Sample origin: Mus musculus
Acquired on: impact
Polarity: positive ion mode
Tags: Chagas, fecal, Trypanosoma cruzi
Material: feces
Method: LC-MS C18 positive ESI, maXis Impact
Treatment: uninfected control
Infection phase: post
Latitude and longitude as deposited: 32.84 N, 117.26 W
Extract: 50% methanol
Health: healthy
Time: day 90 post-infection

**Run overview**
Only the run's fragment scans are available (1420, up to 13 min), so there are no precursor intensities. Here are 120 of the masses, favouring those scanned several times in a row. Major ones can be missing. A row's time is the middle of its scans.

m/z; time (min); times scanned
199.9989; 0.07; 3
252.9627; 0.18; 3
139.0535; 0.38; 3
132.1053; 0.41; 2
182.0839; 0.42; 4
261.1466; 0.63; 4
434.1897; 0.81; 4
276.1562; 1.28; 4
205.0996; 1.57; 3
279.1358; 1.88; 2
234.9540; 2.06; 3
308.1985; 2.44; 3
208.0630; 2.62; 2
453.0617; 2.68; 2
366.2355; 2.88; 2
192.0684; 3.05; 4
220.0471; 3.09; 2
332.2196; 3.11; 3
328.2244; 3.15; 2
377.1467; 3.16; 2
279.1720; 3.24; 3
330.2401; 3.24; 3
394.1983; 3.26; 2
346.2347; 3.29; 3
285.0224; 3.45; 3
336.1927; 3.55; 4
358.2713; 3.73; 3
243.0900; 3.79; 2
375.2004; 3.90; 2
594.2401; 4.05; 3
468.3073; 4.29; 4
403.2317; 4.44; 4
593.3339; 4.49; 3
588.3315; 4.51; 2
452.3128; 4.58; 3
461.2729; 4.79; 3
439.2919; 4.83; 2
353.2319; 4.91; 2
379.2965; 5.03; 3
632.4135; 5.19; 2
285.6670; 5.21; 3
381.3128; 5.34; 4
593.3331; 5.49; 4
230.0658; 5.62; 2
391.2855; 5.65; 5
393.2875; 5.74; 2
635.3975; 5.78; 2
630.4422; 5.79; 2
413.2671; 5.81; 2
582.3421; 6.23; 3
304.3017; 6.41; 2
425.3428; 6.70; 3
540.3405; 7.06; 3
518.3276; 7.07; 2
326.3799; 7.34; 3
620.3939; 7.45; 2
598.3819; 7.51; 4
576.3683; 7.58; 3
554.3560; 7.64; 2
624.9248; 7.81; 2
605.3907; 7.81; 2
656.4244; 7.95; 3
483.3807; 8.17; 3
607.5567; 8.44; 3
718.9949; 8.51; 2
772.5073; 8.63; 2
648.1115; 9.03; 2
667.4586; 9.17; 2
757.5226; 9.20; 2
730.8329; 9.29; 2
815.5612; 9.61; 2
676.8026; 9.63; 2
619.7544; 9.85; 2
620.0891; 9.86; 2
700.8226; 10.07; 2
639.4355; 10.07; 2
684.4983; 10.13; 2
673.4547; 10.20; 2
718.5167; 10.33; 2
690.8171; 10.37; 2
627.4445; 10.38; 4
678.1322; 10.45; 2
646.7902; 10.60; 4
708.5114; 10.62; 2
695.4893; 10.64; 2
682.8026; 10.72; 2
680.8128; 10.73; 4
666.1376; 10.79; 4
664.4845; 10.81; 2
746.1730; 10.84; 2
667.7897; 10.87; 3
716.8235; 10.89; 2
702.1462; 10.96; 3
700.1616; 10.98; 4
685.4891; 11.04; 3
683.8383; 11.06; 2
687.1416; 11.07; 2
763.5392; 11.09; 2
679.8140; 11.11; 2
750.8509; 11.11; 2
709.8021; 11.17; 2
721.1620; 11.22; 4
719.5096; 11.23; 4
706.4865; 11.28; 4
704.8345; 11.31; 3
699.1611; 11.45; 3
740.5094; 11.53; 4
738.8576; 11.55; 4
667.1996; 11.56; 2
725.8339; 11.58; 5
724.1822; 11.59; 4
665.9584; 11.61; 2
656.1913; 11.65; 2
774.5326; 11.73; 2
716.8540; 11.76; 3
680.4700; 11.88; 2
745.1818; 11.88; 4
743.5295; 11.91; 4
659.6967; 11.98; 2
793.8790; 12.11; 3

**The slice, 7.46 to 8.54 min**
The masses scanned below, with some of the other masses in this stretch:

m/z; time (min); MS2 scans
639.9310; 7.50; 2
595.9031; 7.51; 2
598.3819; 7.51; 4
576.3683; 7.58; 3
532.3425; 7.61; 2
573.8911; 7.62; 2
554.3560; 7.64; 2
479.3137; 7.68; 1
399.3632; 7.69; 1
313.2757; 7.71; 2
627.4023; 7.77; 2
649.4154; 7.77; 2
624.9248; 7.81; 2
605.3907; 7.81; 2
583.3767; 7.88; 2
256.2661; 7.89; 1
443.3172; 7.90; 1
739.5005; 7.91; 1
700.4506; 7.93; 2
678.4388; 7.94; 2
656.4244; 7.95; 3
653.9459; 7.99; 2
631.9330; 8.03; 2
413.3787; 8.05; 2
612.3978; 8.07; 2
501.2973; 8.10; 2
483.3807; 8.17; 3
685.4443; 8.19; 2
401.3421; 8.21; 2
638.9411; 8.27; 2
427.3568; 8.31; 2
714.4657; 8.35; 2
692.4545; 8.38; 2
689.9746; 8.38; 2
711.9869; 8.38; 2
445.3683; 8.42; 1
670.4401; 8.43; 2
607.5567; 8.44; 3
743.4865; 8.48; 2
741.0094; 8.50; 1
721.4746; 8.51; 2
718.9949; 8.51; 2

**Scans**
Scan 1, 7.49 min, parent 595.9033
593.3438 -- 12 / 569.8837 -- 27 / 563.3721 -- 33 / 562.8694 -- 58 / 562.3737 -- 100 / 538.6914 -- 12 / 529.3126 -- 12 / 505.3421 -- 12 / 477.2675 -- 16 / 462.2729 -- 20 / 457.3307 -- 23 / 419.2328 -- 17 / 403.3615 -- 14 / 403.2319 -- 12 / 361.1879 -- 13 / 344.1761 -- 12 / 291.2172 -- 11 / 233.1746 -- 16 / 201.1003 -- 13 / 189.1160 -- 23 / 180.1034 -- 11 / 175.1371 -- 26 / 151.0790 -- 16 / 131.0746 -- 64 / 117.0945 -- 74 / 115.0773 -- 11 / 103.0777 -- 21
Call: No confident formula. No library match.

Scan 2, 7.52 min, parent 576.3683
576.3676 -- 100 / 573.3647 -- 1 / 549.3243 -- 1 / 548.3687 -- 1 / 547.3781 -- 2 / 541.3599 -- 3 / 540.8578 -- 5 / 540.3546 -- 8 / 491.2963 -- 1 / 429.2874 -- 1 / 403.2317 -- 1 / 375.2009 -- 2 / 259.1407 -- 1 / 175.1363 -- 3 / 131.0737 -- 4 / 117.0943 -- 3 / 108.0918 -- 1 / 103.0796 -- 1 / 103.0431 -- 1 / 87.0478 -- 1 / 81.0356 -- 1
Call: Neutral losses: 2 H2O to 540.3546. No confident formula. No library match.

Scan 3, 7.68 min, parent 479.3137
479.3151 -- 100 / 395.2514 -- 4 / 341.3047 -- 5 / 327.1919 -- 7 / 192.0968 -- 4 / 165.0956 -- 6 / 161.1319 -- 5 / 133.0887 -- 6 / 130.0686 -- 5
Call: Ion formula probably C29H44NaO4+. This scan alone may not settle the call.

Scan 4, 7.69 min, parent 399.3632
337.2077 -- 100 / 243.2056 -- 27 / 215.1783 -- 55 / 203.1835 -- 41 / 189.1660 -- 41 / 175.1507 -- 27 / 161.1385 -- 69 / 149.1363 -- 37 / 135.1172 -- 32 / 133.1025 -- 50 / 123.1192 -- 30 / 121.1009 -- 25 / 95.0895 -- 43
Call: Likely formula C28H46O ([M+H]+, ion C28H47O+).

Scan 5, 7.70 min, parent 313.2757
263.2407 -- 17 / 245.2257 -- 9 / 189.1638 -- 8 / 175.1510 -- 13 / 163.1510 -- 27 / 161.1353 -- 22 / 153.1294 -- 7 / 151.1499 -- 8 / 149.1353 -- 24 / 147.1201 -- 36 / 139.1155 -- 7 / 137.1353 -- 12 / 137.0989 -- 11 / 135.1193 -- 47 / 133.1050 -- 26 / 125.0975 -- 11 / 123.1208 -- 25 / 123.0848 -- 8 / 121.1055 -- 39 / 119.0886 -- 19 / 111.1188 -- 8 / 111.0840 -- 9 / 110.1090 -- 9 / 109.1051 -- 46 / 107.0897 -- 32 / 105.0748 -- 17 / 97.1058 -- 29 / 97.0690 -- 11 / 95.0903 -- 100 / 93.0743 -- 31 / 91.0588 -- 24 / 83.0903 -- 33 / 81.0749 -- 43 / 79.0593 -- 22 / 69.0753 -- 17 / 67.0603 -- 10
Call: Ion formula probably C19H37O3+. This scan alone may not settle the call. Some main peaks are unassigned, so the spectrum may be mixed.

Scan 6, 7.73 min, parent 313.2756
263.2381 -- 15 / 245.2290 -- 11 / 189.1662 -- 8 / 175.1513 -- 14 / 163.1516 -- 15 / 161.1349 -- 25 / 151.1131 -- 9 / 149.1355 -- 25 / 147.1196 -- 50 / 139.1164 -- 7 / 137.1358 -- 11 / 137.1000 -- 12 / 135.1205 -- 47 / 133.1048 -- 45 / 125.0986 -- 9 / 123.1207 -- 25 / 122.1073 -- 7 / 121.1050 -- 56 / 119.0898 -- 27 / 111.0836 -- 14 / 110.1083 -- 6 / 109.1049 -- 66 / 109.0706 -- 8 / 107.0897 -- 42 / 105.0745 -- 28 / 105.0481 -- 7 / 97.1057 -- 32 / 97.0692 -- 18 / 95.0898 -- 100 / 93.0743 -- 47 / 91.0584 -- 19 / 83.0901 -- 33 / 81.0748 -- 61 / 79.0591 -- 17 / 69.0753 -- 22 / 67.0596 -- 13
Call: Ion formula probably C19H37O3+. This scan alone may not settle the call. Some main peaks are unassigned, so the spectrum may be mixed.

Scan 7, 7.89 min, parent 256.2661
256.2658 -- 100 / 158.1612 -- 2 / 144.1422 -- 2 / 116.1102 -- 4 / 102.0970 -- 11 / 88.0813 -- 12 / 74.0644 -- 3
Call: Ion formula probably C16H34NO+. This scan alone may not settle the call.

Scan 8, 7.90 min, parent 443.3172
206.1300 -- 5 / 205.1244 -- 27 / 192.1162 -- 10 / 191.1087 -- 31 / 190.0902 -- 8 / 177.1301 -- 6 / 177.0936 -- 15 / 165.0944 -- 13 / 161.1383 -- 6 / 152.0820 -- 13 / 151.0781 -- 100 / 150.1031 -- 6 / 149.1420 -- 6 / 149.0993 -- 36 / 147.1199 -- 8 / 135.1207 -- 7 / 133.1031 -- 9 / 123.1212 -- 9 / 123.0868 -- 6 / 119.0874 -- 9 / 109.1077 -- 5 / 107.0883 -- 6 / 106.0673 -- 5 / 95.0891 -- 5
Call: Tentatively CC(=CCCC1(C)CCc2c(C)c(O)cc(C)c2O1)CCC=C(C)CCCC(C)C(=O)O or a related isomer (C28H42O4, [M+H]+). Class: Prenol lipids.
Peak assignments:
m/z 205.1244 C13H17O2+
m/z 191.1087 C12H15O2+
m/z 177.1301 C12H17O+
m/z 177.0936 C11H13O2+
m/z 151.0781 C9H11O2+
m/z 133.1031 C10H13+
m/z 119.0874 C9H11+
Candidates for C28H42O4 [M+H]+, with the chance of each:
CC(=CCCC1(C)CCc2c(C)c(O)cc(C)c2O1)CCC=C(C)CCCC(C)C(=O)O (8%)
COc1cc(C)c2c(c1)CCC(C)(CCC=C(C)CCC=C(C)CCCC(C)C(=O)O)O2 (8%)
CC(=CCCC1(C)CCc2cc(O)c(C)c(C)c2O1)CCC=C(C)CCCC(C)C(=O)O (in silico) (7%)
COC(=O)C(C)CCCC(C)=CCCC(C)=CCCC1(C)CCc2cc(O)cc(C)c2O1 (4%)
other (73%)

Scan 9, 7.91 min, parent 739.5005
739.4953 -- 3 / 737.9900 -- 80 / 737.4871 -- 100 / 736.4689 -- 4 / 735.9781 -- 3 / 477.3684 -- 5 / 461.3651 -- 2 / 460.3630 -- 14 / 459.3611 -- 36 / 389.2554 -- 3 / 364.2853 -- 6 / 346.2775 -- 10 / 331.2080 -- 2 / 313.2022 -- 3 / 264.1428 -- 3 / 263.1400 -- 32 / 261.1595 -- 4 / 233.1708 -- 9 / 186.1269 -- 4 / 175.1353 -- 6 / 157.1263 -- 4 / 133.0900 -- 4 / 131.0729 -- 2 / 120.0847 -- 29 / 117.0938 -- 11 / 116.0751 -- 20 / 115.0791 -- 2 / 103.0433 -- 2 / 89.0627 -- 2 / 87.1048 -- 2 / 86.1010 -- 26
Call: Ion formula probably C42H67N4O7+. This scan alone may not settle the call.

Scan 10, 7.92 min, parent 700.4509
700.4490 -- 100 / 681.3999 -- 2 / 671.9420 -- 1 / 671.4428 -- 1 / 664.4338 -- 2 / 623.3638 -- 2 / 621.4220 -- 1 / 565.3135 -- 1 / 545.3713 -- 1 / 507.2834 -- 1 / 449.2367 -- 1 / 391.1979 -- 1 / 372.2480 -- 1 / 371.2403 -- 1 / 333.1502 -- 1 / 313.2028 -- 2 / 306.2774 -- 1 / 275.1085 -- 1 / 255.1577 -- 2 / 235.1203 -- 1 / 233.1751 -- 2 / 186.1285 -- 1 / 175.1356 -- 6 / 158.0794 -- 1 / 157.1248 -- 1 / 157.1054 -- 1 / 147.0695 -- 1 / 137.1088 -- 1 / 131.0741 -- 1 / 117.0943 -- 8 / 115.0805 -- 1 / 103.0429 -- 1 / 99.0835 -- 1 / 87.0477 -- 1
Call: Neutral losses: 2 H2O to 664.4338. No confident formula. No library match.

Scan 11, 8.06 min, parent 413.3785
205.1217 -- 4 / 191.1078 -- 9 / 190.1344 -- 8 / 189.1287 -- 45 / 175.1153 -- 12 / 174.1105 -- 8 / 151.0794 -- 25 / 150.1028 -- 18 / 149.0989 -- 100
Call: Ion formula probably C29H49O+. This scan alone may not settle the call. Some main peaks are unassigned, so the spectrum may be mixed.

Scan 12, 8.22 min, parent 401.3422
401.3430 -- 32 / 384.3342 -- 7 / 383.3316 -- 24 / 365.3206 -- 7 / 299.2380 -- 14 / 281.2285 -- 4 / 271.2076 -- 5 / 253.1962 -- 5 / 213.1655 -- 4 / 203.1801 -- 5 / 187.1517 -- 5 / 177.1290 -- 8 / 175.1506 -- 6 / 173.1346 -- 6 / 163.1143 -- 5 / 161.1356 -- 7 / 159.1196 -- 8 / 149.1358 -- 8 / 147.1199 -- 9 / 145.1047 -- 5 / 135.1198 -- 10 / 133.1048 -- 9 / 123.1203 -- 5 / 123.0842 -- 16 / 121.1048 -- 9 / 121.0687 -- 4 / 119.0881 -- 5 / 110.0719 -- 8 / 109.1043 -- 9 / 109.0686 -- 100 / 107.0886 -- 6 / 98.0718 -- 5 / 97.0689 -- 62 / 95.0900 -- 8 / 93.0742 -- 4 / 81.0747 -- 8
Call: Likely formula C27H44O2 ([M+H]+, ion C27H45O2+). Some main peaks are unassigned, so the spectrum may be mixed.

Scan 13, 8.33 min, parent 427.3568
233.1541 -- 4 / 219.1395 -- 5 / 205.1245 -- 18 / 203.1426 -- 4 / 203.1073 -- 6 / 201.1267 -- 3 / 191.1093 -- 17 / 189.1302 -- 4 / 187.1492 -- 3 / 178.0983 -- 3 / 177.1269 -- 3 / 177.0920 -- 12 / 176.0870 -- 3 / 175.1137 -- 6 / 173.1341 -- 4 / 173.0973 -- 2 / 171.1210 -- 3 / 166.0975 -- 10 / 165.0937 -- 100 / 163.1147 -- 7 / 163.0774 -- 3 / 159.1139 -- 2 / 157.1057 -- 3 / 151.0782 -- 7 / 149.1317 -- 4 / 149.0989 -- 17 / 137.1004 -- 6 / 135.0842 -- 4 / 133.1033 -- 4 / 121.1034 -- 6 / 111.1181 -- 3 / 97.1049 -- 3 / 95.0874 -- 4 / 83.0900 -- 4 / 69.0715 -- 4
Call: Ion formula C29H47O2+; adduct and structure open.
Peak assignments:
m/z 219.1395 C14H19O2+
m/z 205.1245 C13H17O2+
m/z 203.1073 C13H15O2+
m/z 191.1093 C12H15O2+
m/z 177.0920 C11H13O2+
m/z 175.1137 C12H15O+
m/z 165.0937 C10H13O2+
m/z 121.1034 C9H13+
Candidates for C29H46O2 [M+H]+, with the chance of each:
CC(C)=CCCC(C)=CCCC(C)CCCC1(C)CCc2c(C)c(O)c(C)c(C)c2O1 (48%)
other (52%)

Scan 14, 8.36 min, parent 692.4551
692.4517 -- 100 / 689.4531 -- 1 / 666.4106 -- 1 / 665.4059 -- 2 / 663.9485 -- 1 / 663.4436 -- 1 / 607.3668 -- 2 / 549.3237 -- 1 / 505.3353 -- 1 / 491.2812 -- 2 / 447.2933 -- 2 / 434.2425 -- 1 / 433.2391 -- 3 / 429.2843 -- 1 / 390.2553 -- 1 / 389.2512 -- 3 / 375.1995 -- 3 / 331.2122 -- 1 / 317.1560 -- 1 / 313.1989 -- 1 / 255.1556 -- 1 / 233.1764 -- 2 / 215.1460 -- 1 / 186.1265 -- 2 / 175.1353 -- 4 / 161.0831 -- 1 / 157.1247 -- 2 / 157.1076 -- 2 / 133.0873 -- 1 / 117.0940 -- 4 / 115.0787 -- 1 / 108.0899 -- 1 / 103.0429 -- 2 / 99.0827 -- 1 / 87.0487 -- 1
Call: No confident formula. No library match.

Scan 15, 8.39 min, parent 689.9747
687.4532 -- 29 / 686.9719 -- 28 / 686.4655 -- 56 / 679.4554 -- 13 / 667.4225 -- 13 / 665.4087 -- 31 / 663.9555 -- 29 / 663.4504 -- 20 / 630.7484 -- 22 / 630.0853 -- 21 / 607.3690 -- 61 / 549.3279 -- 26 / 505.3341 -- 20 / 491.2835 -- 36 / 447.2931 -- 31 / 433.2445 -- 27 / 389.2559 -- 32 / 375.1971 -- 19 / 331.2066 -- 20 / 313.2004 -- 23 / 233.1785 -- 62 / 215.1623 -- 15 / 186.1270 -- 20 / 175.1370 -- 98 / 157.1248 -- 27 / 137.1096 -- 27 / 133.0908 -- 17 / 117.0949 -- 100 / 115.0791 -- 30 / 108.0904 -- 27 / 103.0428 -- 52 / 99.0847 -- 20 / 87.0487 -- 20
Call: No confident formula. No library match.

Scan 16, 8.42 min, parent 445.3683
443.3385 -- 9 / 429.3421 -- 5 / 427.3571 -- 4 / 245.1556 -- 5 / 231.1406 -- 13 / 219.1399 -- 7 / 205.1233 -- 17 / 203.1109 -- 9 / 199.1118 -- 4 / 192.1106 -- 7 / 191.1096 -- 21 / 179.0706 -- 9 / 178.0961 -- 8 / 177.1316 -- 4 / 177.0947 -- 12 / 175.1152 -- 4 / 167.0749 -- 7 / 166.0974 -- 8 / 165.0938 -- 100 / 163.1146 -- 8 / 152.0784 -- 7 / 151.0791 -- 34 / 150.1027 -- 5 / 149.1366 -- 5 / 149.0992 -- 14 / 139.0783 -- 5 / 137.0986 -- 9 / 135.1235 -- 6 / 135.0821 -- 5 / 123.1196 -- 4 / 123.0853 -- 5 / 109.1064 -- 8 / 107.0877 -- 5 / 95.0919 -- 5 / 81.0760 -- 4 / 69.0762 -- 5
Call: Ion formula C29H49O3+; adduct and structure open. This scan alone may not settle the call.
Peak assignments:
m/z 429.3421 C28H45O3+ (CH4 lost)
m/z 245.1556 C16H21O2+
m/z 231.1406 C15H19O2+
m/z 219.1399 C14H19O2+
m/z 205.1233 C13H17O2+
m/z 191.1096 C12H15O2+
m/z 179.0706 C10H11O3+
m/z 165.0938 C10H13O2+
m/z 163.1146 C11H15O+
m/z 137.0986 C9H13O+
m/z 135.0821 C9H11O+
m/z 107.0877 C8H11+

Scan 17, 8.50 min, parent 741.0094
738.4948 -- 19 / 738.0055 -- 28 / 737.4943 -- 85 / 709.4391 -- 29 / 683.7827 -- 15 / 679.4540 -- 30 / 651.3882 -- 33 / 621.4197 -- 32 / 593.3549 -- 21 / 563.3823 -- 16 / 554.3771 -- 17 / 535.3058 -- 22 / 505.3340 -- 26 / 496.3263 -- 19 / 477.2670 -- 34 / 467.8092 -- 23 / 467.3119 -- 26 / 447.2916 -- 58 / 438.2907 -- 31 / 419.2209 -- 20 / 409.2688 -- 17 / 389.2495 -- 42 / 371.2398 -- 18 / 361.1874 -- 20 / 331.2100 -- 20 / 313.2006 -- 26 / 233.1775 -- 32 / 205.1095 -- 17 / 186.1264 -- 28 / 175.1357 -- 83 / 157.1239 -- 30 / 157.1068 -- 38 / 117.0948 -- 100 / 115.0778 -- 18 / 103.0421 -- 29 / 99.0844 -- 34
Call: No confident formula. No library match.

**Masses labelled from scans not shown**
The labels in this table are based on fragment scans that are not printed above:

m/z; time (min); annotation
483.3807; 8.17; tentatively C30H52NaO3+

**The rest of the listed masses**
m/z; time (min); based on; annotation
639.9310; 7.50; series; probably an ethoxylated polymer, in a series 44.026 Da apart in neutral mass
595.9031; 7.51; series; probably an ethoxylated polymer, in a series 44.026 Da apart in neutral mass
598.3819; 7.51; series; probably an ethoxylated polymer, in a series 44.026 Da apart in neutral mass
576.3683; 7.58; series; probably an ethoxylated polymer, in a series 44.026 Da apart in neutral mass
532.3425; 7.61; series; probably an ethoxylated polymer, in a series 44.026 Da apart in neutral mass
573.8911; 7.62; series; probably an ethoxylated polymer, in a series 44.026 Da apart in neutral mass
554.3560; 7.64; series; probably an ethoxylated polymer, in a series 44.026 Da apart in neutral mass
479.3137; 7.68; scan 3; tentatively C29H44NaO4+
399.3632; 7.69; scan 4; probably C28H46O [M+H]+
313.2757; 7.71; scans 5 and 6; tentatively C19H37O3+ (the spectrum may be mixed)
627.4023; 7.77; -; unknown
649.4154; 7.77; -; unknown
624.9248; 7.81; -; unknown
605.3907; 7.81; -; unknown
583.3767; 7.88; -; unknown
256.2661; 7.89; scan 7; tentatively C16H34NO+
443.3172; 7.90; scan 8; tentatively CC(=CCCC1(C)CCc2c(C)c(O)cc(C)c2O1)CCC=C(C)CCCC(C)C(=O)O or an isomer, C28H42O4 [M+H]+
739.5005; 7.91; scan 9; tentatively C42H67N4O7+
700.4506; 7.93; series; probably an ethoxylated polymer, in a series 44.026 Da apart in neutral mass
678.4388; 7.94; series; probably an ethoxylated polymer, in a series 44.026 Da apart in neutral mass
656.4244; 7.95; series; probably an ethoxylated polymer, in a series 44.026 Da apart in neutral mass
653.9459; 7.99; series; probably an ethoxylated polymer, in a series 44.026 Da apart in neutral mass
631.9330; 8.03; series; probably an ethoxylated polymer, in a series 44.026 Da apart in neutral mass
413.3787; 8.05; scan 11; tentatively C29H49O+ (the spectrum may be mixed)
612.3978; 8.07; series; probably an ethoxylated polymer, in a series 44.026 Da apart in neutral mass
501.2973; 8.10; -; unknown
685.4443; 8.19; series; probably an ethoxylated polymer, in a series 44.026 Da apart in neutral mass
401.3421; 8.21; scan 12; probably C27H44O2 [M+H]+ (the spectrum may be mixed)
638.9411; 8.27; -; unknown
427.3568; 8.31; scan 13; C29H47O2+
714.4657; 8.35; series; probably an ethoxylated polymer, in a series 44.026 Da apart in neutral mass
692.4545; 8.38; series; probably an ethoxylated polymer, in a series 44.026 Da apart in neutral mass
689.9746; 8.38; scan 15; unknown
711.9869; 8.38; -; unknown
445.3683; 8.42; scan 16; probably C29H49O3+
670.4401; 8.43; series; probably an ethoxylated polymer, in a series 44.026 Da apart in neutral mass
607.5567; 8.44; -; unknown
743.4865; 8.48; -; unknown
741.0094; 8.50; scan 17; unknown
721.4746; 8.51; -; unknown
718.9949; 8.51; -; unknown